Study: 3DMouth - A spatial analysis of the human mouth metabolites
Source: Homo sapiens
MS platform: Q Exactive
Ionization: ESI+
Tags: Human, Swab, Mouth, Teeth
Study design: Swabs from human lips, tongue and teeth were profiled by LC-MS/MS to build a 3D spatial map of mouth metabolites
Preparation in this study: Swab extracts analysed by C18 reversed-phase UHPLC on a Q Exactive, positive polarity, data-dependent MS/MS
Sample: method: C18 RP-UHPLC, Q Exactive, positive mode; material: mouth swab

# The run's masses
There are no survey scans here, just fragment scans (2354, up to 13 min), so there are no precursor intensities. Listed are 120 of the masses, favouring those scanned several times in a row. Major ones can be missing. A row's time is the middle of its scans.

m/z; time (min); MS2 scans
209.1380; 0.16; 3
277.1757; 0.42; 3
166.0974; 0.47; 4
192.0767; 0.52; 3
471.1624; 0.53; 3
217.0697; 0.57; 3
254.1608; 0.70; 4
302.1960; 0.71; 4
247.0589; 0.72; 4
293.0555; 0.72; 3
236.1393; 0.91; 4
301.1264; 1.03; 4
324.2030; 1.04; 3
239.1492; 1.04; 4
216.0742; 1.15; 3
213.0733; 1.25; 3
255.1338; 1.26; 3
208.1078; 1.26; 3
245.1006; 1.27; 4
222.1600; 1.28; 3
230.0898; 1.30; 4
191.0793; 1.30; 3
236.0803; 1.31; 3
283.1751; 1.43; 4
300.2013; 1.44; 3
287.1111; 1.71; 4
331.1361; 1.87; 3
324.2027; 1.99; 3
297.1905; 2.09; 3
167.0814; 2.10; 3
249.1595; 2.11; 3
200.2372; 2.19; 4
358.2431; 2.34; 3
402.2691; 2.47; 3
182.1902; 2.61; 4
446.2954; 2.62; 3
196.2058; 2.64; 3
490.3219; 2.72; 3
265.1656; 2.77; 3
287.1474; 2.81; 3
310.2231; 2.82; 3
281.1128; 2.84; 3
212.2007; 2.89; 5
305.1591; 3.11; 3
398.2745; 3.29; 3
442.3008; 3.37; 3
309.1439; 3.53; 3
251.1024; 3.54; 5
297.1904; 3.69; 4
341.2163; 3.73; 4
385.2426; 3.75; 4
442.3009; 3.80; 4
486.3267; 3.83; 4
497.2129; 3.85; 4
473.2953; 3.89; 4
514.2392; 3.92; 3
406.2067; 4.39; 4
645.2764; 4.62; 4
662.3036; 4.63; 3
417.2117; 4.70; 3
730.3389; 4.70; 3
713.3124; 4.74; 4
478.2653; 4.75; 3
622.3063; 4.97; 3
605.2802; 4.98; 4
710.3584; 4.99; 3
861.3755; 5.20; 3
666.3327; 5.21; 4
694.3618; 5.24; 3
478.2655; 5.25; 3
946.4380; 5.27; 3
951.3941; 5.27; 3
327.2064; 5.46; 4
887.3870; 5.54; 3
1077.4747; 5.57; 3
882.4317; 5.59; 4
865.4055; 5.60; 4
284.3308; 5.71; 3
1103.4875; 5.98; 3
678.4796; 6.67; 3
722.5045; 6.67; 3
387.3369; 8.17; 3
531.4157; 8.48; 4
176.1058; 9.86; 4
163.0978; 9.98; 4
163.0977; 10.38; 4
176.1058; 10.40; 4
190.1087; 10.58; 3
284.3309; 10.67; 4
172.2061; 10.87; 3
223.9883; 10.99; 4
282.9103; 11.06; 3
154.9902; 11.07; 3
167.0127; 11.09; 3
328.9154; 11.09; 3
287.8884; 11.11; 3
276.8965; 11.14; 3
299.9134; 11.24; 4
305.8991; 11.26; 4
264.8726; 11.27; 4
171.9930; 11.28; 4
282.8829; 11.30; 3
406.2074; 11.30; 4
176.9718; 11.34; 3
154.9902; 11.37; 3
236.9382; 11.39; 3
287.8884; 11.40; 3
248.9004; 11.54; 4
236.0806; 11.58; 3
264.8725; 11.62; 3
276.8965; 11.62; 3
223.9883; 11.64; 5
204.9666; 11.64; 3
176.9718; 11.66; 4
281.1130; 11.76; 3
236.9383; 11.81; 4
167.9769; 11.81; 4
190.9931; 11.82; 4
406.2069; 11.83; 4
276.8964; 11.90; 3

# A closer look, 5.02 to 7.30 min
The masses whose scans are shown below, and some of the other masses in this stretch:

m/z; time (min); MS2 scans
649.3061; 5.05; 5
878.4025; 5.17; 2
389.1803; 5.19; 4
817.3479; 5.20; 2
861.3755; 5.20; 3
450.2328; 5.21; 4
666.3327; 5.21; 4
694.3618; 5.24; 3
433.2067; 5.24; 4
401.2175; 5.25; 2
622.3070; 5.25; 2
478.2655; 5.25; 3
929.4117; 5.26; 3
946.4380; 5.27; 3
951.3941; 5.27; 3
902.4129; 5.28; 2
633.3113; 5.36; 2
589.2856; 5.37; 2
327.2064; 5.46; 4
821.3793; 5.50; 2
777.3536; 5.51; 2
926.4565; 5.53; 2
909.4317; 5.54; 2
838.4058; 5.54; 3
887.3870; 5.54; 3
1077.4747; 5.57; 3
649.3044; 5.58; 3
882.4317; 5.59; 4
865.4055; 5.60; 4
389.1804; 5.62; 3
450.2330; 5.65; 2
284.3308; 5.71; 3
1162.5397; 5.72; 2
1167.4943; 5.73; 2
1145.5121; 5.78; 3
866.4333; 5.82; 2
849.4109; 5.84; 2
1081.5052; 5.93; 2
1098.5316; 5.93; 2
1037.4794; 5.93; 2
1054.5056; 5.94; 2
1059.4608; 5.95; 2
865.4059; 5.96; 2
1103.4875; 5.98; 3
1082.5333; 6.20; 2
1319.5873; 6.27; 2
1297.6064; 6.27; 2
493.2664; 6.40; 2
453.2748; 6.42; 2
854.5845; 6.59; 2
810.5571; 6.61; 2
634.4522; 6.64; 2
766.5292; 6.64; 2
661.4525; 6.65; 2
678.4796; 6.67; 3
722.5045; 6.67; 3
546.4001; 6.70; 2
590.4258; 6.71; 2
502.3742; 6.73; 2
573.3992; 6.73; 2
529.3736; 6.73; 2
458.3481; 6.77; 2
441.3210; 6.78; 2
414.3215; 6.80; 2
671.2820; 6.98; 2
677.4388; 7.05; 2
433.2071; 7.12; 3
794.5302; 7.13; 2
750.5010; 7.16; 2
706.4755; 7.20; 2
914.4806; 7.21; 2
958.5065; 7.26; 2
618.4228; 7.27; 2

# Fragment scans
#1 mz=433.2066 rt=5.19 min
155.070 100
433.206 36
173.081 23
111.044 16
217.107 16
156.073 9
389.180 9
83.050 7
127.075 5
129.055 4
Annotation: Tentatively 1,4,7,14,17,20-hexaoxacyclohexacosane-8,13,21,26-tetrone, O=C1CCCCC(=O)OCCOCCOC(=O)CCCCC(=O)OCCOCCO1 (C20H32O10, [M+H]+).
Chance of each structure for C20H32O10 [M+H]+: 1,4,7,14,17,20-hexaoxacyclohexacosane-8,13,21,26-tetrone, O=C1CCCCC(=O)OCCOCCOC(=O)CCCCC(=O)OCCOCCO1, p=67% | none of these, p=33%
Fragment ions: 433.206 C20H33O10+ (precursor) | 389.180 C18H29O9+ loss of C2H4O | 217.107 C10H17O5+ | 127.075 C7H11O2+ | 111.044 C6H7O2+ | 83.050 C5H7O+

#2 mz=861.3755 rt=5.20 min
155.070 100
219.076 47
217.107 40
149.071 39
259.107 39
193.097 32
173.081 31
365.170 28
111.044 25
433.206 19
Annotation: No confident formula. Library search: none.

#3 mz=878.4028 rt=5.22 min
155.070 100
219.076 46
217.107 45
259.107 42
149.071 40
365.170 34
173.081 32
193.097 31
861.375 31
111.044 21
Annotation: Tentative composition C41H60N5O16+.
Fragment ions: 861.375 C41H57N4O16+ loss of NH3 | 259.107 C14H15N2O3+ | 219.076 C11H11N2O3+ | 217.107 C10H17O5+ | 193.097 C10H13N2O2+ | 149.071 C8H9N2O+ | 111.044 C6H7O2+

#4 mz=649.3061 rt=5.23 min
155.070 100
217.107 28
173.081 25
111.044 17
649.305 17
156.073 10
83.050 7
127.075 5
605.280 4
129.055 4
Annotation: Tentative composition C30H49O15+.
Chance of each structure for C30H48O15 [M+H]+: O=C1CCCCC(=O)OCCOCCOC(=O)CCCCC(=O)OCCOCCOC(=O)CCCCC(=O)OCCOCCO1 (in silico), p=22% | none of these, p=78%
Fragment ions: 649.305 C30H49O15+ (precursor) | 605.280 C28H45O14+ loss of C2H4O | 217.107 C10H17O5+ | 129.055 C6H9O3+ | 127.075 C7H11O2+ | 111.044 C6H7O2+ | 83.050 C5H7O+

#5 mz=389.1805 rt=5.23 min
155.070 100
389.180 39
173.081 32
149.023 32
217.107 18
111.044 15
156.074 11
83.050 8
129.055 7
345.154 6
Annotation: Tentatively 1,4,7,14,17-pentaoxacyclotricosane-8,13,18,23-tetrone, O=C1CCCCC(=O)OCCOC(=O)CCCCC(=O)OCCOCCO1 (C18H28O9, [M+H]+).
Chance of each structure for C18H28O9 [M+H]+: 1,4,7,14,17-pentaoxacyclotricosane-8,13,18,23-tetrone, O=C1CCCCC(=O)OCCOC(=O)CCCCC(=O)OCCOCCO1, p=65% | none of these, p=35%
Fragment ions: 389.180 C18H29O9+ (precursor) | 345.154 C16H25O8+ loss of C2H4O | 217.107 C10H17O5+ | 149.023 C8H5O3+ | 129.055 C6H9O3+ | 111.044 C6H7O2+ | 83.050 C5H7O+

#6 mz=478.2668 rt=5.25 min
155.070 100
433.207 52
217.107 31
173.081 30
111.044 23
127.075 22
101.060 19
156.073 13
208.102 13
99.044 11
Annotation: No confident formula. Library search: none.

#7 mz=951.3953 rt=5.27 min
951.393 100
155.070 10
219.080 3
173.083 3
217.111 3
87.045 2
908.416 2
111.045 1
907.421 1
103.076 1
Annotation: Fragments with one fitting formula: 111.045 C6H7O2+, 87.045 C4H7O2+. No confident formula. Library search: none.

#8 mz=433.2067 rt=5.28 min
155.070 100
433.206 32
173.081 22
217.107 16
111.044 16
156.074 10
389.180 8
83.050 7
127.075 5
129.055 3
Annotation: Tentatively 1,4,7,14,17,20-hexaoxacyclohexacosane-8,13,21,26-tetrone, O=C1CCCCC(=O)OCCOCCOC(=O)CCCCC(=O)OCCOCCO1 (C20H32O10, [M+H]+). Likely class: Carboxylic acids and derivatives.
Chance of each structure for C20H32O10 [M+H]+: 1,4,7,14,17,20-hexaoxacyclohexacosane-8,13,21,26-tetrone, O=C1CCCCC(=O)OCCOCCOC(=O)CCCCC(=O)OCCOCCO1, p=67% | none of these, p=33%
Fragment ions: 433.206 C20H33O10+ (precursor) | 389.180 C18H29O9+ loss of C2H4O | 217.107 C10H17O5+ | 127.075 C7H11O2+ | 111.044 C6H7O2+ | 83.050 C5H7O+

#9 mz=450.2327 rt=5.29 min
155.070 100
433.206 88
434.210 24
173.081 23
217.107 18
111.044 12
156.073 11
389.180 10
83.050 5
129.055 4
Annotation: [M+NH4]+ of C20H32O10, probably 1,4,7,14,17,20-hexaoxacyclohexacosane-8,13,21,26-tetrone, O=C1CCCCC(=O)OCCOCCOC(=O)CCCCC(=O)OCCOCCO1.
Chance of each structure for C20H32O10 [M+NH4]+: 1,4,7,14,17,20-hexaoxacyclohexacosane-8,13,21,26-tetrone, O=C1CCCCC(=O)OCCOCCOC(=O)CCCCC(=O)OCCOCCO1, p=74% | none of these, p=26%
Fragment ions: 433.206 C20H33O10+ loss of NH3 | 389.180 C18H29O9+ loss of C2H7NO | 217.107 C10H17O5+ | 111.044 C6H7O2+ | 83.050 C5H7O+

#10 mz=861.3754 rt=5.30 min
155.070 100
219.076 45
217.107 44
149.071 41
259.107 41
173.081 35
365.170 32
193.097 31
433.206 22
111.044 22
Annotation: No confident formula. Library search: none.

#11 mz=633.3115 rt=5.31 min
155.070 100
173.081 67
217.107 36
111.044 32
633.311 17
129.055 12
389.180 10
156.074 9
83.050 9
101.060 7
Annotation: Tentative composition C30H49O14+.
Fragment ions: 633.311 C30H49O14+ (precursor) | 389.180 C18H29O9+ | 217.107 C10H17O5+ | 129.055 C6H9O3+ | 111.044 C6H7O2+ | 101.060 C5H9O2+ | 83.050 C5H7O+

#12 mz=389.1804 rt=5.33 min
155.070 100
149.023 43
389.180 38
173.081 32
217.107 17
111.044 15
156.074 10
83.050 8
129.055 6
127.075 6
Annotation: Tentatively 1,4,7,14,17-pentaoxacyclotricosane-8,13,18,23-tetrone, O=C1CCCCC(=O)OCCOC(=O)CCCCC(=O)OCCOCCO1 (C18H28O9, [M+H]+).
Chance of each structure for C18H28O9 [M+H]+: 1,4,7,14,17-pentaoxacyclotricosane-8,13,18,23-tetrone, O=C1CCCCC(=O)OCCOC(=O)CCCCC(=O)OCCOCCO1, p=65% | none of these, p=35%
Fragment ions: 389.180 C18H29O9+ (precursor) | 217.107 C10H17O5+ | 149.023 C8H5O3+ | 129.055 C6H9O3+ | 127.075 C7H11O2+ | 111.044 C6H7O2+ | 83.050 C5H7O+

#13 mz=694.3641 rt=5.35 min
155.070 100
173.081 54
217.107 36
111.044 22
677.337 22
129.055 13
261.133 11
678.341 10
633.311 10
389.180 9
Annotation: Tentative composition C32H56NO15+.
Fragment ions: 677.337 C32H53O15+ loss of NH3 | 633.311 C30H49O14+ loss of C2H7NO | 389.180 C18H29O9+ | 261.133 C12H21O6+ | 217.107 C10H17O5+ | 129.055 C6H9O3+ | 111.044 C6H7O2+

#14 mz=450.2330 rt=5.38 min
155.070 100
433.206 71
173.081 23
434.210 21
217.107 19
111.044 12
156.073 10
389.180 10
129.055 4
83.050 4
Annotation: [M+NH4]+ of C20H32O10, probably 1,4,7,14,17,20-hexaoxacyclohexacosane-8,13,21,26-tetrone, O=C1CCCCC(=O)OCCOCCOC(=O)CCCCC(=O)OCCOCCO1.
Chance of each structure for C20H32O10 [M+NH4]+: 1,4,7,14,17,20-hexaoxacyclohexacosane-8,13,21,26-tetrone, O=C1CCCCC(=O)OCCOCCOC(=O)CCCCC(=O)OCCOCCO1, p=74% | none of these, p=26%
Fragment ions: 433.206 C20H33O10+ loss of NH3 | 389.180 C18H29O9+ loss of C2H7NO | 217.107 C10H17O5+ | 129.055 C6H9O3+ | 111.044 C6H7O2+ | 83.050 C5H7O+

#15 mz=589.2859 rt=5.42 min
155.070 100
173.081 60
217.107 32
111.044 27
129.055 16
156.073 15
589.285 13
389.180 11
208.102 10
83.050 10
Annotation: Tentative composition C28H45O13+.
Fragment ions: 589.285 C28H45O13+ (precursor) | 389.180 C18H29O9+ | 217.107 C10H17O5+ | 129.055 C6H9O3+ | 111.044 C6H7O2+ | 83.050 C5H7O+

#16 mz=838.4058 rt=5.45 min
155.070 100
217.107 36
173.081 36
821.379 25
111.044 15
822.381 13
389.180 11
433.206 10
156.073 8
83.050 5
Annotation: C38H64NO19+; most likely C38H60O19 as [M+NH4]+. No structure assigned.
Fragment ions: 822.381 C37H60NO19+ loss of CH4 | 821.379 C38H61O19+ loss of NH3 | 433.206 C20H33O10+ | 389.180 C18H29O9+ | 217.107 C10H17O5+ | 111.044 C6H7O2+ | 83.050 C5H7O+

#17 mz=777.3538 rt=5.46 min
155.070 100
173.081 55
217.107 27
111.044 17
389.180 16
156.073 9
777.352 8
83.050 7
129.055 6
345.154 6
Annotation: Tentative composition C36H57O18+. This ion alone may not settle the call.
Fragment ions: 777.352 C36H57O18+ (precursor) | 389.180 C18H29O9+ | 345.154 C16H25O8+ | 217.107 C10H17O5+ | 129.055 C6H9O3+ | 111.044 C6H7O2+ | 83.050 C5H7O+

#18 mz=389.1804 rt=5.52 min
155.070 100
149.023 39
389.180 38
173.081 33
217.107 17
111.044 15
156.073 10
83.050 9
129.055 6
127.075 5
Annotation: Tentatively 1,4,7,14,17-pentaoxacyclotricosane-8,13,18,23-tetrone, O=C1CCCCC(=O)OCCOC(=O)CCCCC(=O)OCCOCCO1 (C18H28O9, [M+H]+).
Chance of each structure for C18H28O9 [M+H]+: 1,4,7,14,17-pentaoxacyclotricosane-8,13,18,23-tetrone, O=C1CCCCC(=O)OCCOC(=O)CCCCC(=O)OCCOCCO1, p=65% | none of these, p=35%
Fragment ions: 389.180 C18H29O9+ (precursor) | 217.107 C10H17O5+ | 149.023 C8H5O3+ | 129.055 C6H9O3+ | 127.075 C7H11O2+ | 111.044 C6H7O2+ | 83.050 C5H7O+

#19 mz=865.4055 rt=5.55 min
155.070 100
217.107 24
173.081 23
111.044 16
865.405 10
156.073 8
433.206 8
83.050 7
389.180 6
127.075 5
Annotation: Tentative composition C40H65O20+.
Fragment ions: 865.405 C40H65O20+ (precursor) | 433.206 C20H33O10+ | 389.180 C18H29O9+ | 217.107 C10H17O5+ | 127.075 C7H11O2+ | 111.044 C6H7O2+ | 83.050 C5H7O+

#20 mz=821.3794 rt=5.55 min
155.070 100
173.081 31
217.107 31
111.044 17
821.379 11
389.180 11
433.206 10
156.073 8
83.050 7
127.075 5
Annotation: Comes out with scan 16, and the two masses fit one molecule, C38H60O19, as [M+NH4]+ there and [M+H]+ here. The ion is then C38H61O19+.
Chance of each structure for C38H60O19 [M+H]+: O=C1CCCCC(=O)OCCOCCOC(=O)CCCCC(=O)OCCOC(=O)CCCCC(=O)OCCOCCOC(=O)CCCCC(=O)OCCOCCO1 (in silico), p=18% | none of these, p=82%
Fragment ions: 821.379 C38H61O19+ (precursor) | 433.206 C20H33O10+ | 389.180 C18H29O9+ | 217.107 C10H17O5+ | 127.075 C7H11O2+ | 111.044 C6H7O2+ | 83.050 C5H7O+

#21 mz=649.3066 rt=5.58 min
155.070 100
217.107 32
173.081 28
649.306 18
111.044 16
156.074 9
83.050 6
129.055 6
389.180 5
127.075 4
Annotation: Tentative composition C30H49O15+.
Chance of each structure for C30H48O15 [M+H]+: O=C1CCCCC(=O)OCCOCCOC(=O)CCCCC(=O)OCCOCCOC(=O)CCCCC(=O)OCCOCCO1 (in silico), p=22% | none of these, p=78%
Fragment ions: 649.306 C30H49O15+ (precursor) | 389.180 C18H29O9+ | 217.107 C10H17O5+ | 129.055 C6H9O3+ | 127.075 C7H11O2+ | 111.044 C6H7O2+ | 83.050 C5H7O+

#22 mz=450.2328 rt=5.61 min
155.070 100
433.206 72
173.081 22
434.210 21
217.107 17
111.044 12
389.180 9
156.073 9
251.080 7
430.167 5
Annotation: [M+NH4]+ of C20H32O10, probably 1,4,7,14,17,20-hexaoxacyclohexacosane-8,13,21,26-tetrone, O=C1CCCCC(=O)OCCOCCOC(=O)CCCCC(=O)OCCOCCO1.
Chance of each structure for C20H32O10 [M+NH4]+: 1,4,7,14,17,20-hexaoxacyclohexacosane-8,13,21,26-tetrone, O=C1CCCCC(=O)OCCOCCOC(=O)CCCCC(=O)OCCOCCO1, p=74% | none of these, p=26%
Fragment ions: 433.206 C20H33O10+ loss of NH3 | 389.180 C18H29O9+ loss of C2H7NO | 217.107 C10H17O5+ | 111.044 C6H7O2+

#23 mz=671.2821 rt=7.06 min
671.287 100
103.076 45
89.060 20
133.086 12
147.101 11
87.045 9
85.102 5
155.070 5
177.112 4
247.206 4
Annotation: Tentative composition C30H48NaO15+. This ion alone may not settle the call.
Fragment ions: 671.287 C30H48NaO15+ (precursor) | 177.112 C8H17O4+ | 147.101 C7H15O3+ | 103.076 C5H11O2+ | 89.060 C4H9O2+ | 87.045 C4H7O2+ | 85.102 C6H13+

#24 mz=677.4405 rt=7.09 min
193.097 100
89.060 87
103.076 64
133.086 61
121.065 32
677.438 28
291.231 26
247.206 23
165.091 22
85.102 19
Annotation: Fragments with one fitting formula: 89.060 C4H9O2+, 85.102 C6H13+. No confident formula. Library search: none.

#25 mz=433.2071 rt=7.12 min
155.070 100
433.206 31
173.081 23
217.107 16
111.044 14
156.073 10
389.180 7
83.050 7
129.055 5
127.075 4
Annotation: Tentatively 1,4,7,14,17,20-hexaoxacyclohexacosane-8,13,21,26-tetrone, O=C1CCCCC(=O)OCCOCCOC(=O)CCCCC(=O)OCCOCCO1 (C20H32O10, [M+H]+).
Chance of each structure for C20H32O10 [M+H]+: 1,4,7,14,17,20-hexaoxacyclohexacosane-8,13,21,26-tetrone, O=C1CCCCC(=O)OCCOCCOC(=O)CCCCC(=O)OCCOCCO1, p=67% | none of these, p=33%
Fragment ions: 433.206 C20H33O10+ (precursor) | 389.180 C18H29O9+ loss of C2H4O | 217.107 C10H17O5+ | 129.055 C6H9O3+ | 127.075 C7H11O2+ | 111.044 C6H7O2+ | 83.050 C5H7O+

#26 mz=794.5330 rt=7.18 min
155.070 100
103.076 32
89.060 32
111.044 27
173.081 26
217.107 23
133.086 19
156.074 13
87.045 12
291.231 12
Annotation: C40H76NO14+; most likely C40H72O14 as [M+NH4]+. No structure assigned.
Chance of each structure for C40H72O14 [M+NH4]+: CCCCCCCCCc1ccc(OCCOCCOCCOCCOCCOCCOCCOCCOCCOCCOCCOCCC(=O)O)cc1, p=16% | none of these, p=84%
Fragment ions: 291.231 C19H31O2+ | 217.107 C10H17O5+ | 111.044 C6H7O2+ | 103.076 C5H11O2+ | 89.060 C4H9O2+ | 87.045 C4H7O2+

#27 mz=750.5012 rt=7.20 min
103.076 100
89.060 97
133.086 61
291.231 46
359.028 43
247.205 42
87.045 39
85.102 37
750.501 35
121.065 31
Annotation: C38H72NO13+; most likely C38H68O13 as [M+NH4]+. No structure assigned.
Chance of each structure for C38H68O13 [M+NH4]+: CCCCCCCCCc1ccc(OCCOCCOCCOCCOCCOCCOCCOCCOCCOCCOCCC(=O)O)cc1, p=24% | CCCCCCCCCc1ccc(OCCOCCOCCOCCOCCOCCOCCOCCOCCOCCOCC(=O)OC)cc1, p=4% | none of these, p=72%
Fragment ions: 750.501 C38H72NO13+ (precursor) | 291.231 C19H31O2+ | 247.205 C17H27O+ | 121.065 C8H9O+ | 103.076 C5H11O2+ | 89.060 C4H9O2+ | 87.045 C4H7O2+ | 85.102 C6H13+

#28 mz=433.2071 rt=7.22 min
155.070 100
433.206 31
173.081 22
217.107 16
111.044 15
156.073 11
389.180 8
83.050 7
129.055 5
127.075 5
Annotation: Tentatively 1,4,7,14,17,20-hexaoxacyclohexacosane-8,13,21,26-tetrone, O=C1CCCCC(=O)OCCOCCOC(=O)CCCCC(=O)OCCOCCO1 (C20H32O10, [M+H]+). Likely class: Carboxylic acids and derivatives.
Chance of each structure for C20H32O10 [M+H]+: 1,4,7,14,17,20-hexaoxacyclohexacosane-8,13,21,26-tetrone, O=C1CCCCC(=O)OCCOCCOC(=O)CCCCC(=O)OCCOCCO1, p=67% | none of these, p=33%
Fragment ions: 433.206 C20H33O10+ (precursor) | 389.180 C18H29O9+ loss of C2H4O | 217.107 C10H17O5+ | 129.055 C6H9O3+ | 127.075 C7H11O2+ | 111.044 C6H7O2+ | 83.050 C5H7O+

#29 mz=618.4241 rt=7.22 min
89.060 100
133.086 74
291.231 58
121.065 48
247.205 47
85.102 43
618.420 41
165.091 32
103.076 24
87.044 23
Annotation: C32H60NO10+; most likely C32H56O10 as [M+NH4]+. No structure assigned.
Fragment ions: 618.420 C32H60NO10+ (precursor) | 291.231 C19H31O2+ | 247.205 C17H27O+ | 165.091 C10H13O2+ | 121.065 C8H9O+ | 103.076 C5H11O2+ | 89.060 C4H9O2+ | 87.044 C4H7O2+ | 85.102 C6H13+

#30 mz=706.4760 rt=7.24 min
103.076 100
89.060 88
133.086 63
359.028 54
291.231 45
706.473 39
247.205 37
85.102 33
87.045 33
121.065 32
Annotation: [M+NH4]+ of C36H64O12; a weak lead is CCCCCCCCCc1ccc(OCCOCCOCCOCCOCCOCCOCCOCCOCCOCCC(=O)O)cc1 or something close to it.
Chance of each structure for C36H64O12 [M+NH4]+: CCCCCCCCCc1ccc(OCCOCCOCCOCCOCCOCCOCCOCCOCCOCCC(=O)O)cc1, p=11% | CCCCCCCCCc1ccc(OCCOCCOCCOCCOCCOCCOCCOCCOCCOCC(=O)OC)cc1, p=5% | none of these, p=84%
Fragment ions: 706.473 C36H68NO12+ (precursor) | 291.231 C19H31O2+ | 247.205 C17H27O+ | 121.065 C8H9O+ | 103.076 C5H11O2+ | 89.060 C4H9O2+ | 87.045 C4H7O2+ | 85.102 C6H13+

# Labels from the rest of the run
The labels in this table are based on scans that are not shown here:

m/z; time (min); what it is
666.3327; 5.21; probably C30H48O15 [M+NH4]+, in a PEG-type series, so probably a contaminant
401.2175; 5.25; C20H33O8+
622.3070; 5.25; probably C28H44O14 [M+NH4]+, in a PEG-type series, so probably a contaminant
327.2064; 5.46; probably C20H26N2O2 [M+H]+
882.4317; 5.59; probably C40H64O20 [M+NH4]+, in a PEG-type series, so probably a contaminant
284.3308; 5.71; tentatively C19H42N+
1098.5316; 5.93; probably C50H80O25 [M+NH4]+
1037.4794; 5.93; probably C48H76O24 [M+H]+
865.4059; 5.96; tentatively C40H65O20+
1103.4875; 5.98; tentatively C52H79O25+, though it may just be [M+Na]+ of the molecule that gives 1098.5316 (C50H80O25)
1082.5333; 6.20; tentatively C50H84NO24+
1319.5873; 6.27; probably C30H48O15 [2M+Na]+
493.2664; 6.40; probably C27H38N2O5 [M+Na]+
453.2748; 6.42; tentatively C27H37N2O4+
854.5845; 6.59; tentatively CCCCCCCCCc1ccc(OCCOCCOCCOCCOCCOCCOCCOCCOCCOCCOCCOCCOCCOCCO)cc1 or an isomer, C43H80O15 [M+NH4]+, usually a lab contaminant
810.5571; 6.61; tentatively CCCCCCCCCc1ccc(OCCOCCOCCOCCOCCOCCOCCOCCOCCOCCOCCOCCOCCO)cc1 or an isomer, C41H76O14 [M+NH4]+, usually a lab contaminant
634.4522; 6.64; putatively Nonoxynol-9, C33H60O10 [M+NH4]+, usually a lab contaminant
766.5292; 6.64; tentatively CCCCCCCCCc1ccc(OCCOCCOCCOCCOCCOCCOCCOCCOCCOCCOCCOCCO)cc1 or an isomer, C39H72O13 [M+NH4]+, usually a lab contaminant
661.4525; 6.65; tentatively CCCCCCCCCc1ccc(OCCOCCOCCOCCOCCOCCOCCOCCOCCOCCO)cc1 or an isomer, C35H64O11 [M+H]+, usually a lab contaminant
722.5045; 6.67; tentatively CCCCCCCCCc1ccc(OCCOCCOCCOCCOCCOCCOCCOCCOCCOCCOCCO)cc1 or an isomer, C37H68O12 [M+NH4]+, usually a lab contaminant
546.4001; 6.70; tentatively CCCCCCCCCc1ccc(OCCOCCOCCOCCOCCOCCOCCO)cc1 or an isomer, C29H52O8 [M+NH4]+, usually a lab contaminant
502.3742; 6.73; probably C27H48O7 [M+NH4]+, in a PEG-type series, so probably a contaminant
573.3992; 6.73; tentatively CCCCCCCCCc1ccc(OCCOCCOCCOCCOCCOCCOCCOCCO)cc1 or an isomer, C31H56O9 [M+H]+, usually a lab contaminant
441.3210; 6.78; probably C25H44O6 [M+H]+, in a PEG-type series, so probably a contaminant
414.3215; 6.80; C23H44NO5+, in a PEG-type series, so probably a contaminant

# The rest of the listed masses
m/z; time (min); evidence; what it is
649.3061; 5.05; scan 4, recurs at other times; tentatively C30H49O15+ (perhaps background, or a peak's tail)
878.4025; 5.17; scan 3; tentatively C41H60N5O16+
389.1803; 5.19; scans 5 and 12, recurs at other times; tentatively 1,4,7,14,17-pentaoxacyclotricosane-8,13,18,23-tetrone, C18H28O9 [M+H]+, usually a lab contaminant (perhaps background, or a peak's tail)
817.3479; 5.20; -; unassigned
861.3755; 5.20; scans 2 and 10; unassigned
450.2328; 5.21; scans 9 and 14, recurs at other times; likely 1,4,7,14,17,20-hexaoxacyclohexacosane-8,13,21,26-tetrone, C20H32O10 [M+NH4]+, usually a lab contaminant (perhaps background, or a peak's tail)
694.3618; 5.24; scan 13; tentatively C32H56NO15+
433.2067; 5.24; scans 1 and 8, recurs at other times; tentatively 1,4,7,14,17,20-hexaoxacyclohexacosane-8,13,21,26-tetrone, C20H32O10 [M+H]+, usually a lab contaminant (perhaps background, or a peak's tail)
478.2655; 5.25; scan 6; unassigned
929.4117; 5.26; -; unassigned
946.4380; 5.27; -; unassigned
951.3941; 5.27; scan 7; unassigned
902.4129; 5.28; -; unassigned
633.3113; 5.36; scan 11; tentatively C30H49O14+
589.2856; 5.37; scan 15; tentatively C28H45O13+
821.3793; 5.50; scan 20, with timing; probably [M+H]+ of the molecule that gives 838.4058 (C38H60O19), in a PEG-type series, so probably a contaminant
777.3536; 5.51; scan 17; tentatively C36H57O18+
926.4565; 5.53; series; likely a PEG-type polymer or detergent, in a series with steps of C2H4O
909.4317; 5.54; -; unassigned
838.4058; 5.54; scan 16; probably C38H60O19 [M+NH4]+, in a PEG-type series, so probably a contaminant
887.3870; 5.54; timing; probably [M+Na]+ of the molecule that gives 882.4317 (C40H64O20), in a PEG-type series, so probably a contaminant
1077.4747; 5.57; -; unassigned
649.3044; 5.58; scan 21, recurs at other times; tentatively C30H49O15+ (perhaps background, or a peak's tail)
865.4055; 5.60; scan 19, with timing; probably [M+H]+ of the molecule that gives 882.4317 (C40H64O20), in a PEG-type series, so probably a contaminant
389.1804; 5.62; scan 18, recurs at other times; tentatively 1,4,7,14,17-pentaoxacyclotricosane-8,13,18,23-tetrone, C18H28O9 [M+H]+, usually a lab contaminant (perhaps background, or a peak's tail)
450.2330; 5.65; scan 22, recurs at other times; likely 1,4,7,14,17,20-hexaoxacyclohexacosane-8,13,21,26-tetrone, C20H32O10 [M+NH4]+, usually a lab contaminant (perhaps background, or a peak's tail)
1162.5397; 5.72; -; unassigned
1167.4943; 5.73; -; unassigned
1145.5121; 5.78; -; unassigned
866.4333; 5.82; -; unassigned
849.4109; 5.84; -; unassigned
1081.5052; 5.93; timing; probably [M+H]+ of the molecule that gives 1098.5316 (C50H80O25)
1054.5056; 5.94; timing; probably [M+NH4]+ of the molecule that gives 1037.4794 (C48H76O24)
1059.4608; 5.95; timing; probably [M+Na]+ of the molecule that gives 1037.4794 (C48H76O24)
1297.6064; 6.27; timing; probably [2M+H]+ of the molecule that gives 1319.5873 (C30H48O15)
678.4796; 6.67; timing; probably [M+NH4]+ of the molecule that gives 661.4525 (C35H64O11), usually a lab contaminant
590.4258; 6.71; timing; probably [M+NH4]+ of the molecule that gives 573.3992 (tentatively CCCCCCCCCc1ccc(OCCOCCOCCOCCOCCOCCOCCOCCO)cc1 or an isomer), usually a lab contaminant
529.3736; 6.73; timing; probably [M+H]+ of the molecule that gives 546.4001 (tentatively CCCCCCCCCc1ccc(OCCOCCOCCOCCOCCOCCOCCO)cc1 or an isomer), usually a lab contaminant
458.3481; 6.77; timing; probably [M+NH4]+ of the molecule that gives 441.3210 (C25H44O6), in a PEG-type series, so probably a contaminant
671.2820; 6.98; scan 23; tentatively C30H48NaO15+
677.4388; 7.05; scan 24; unassigned
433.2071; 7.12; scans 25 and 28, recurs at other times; tentatively 1,4,7,14,17,20-hexaoxacyclohexacosane-8,13,21,26-tetrone, C20H32O10 [M+H]+, usually a lab contaminant (perhaps background, or a peak's tail)
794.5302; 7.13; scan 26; probably C40H72O14 [M+NH4]+, in a PEG-type series, so probably a contaminant
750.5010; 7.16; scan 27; probably C38H68O13 [M+NH4]+, in a PEG-type series, so probably a contaminant
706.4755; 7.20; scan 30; tentatively CCCCCCCCCc1ccc(OCCOCCOCCOCCOCCOCCOCCOCCOCCOCCC(=O)O)cc1 or an isomer, C36H64O12 [M+NH4]+, usually a lab contaminant
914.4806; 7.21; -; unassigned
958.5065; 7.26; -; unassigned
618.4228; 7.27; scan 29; probably C32H56O10 [M+NH4]+, in a PEG-type series, so probably a contaminant

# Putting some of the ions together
- At 5.54 min, 2 masses probably come from one molecule, C38H60O19, in a PEG-type series, so probably a contaminant: 838.4058 [M+NH4]+ and 821.3793 [M+H]+.
- At 5.59 min, 3 masses probably come from one molecule, C40H64O20, in a PEG-type series, so probably a contaminant: 882.4317 [M+NH4]+, 865.4055 [M+H]+ and 887.3870 [M+Na]+.
- At 5.93 min, 2 masses probably come from one molecule, C50H80O25: 1098.5316 [M+NH4]+ and 1081.5052 [M+H]+.
- At 5.93 min, 3 masses probably come from one molecule, C48H76O24: 1037.4794 [M+H]+, 1059.4608 [M+Na]+ and 1054.5056 [M+NH4]+.
- At 6.27 min, 2 masses probably come from one molecule, C30H48O15: 1319.5873 [2M+Na]+ and 1297.6064 [2M+H]+.
- At 6.65 min, 2 masses probably come from one molecule, tentatively CCCCCCCCCc1ccc(OCCOCCOCCOCCOCCOCCOCCOCCOCCOCCO)cc1 or an isomer (C35H64O11), usually a lab contaminant: 661.4525 [M+H]+ and 678.4796 [M+NH4]+.
- At 6.70 min, 2 masses probably come from one molecule, tentatively CCCCCCCCCc1ccc(OCCOCCOCCOCCOCCOCCOCCO)cc1 or an isomer (C29H52O8), usually a lab contaminant: 546.4001 [M+NH4]+ and 529.3736 [M+H]+.
- At 6.73 min, 2 masses probably come from one molecule, tentatively CCCCCCCCCc1ccc(OCCOCCOCCOCCOCCOCCOCCOCCO)cc1 or an isomer (C31H56O9), usually a lab contaminant: 573.3992 [M+H]+ and 590.4258 [M+NH4]+.
- At 6.78 min, 2 masses probably come from one molecule, C25H44O6, in a PEG-type series, so probably a contaminant: 441.3210 [M+H]+ and 458.3481 [M+NH4]+.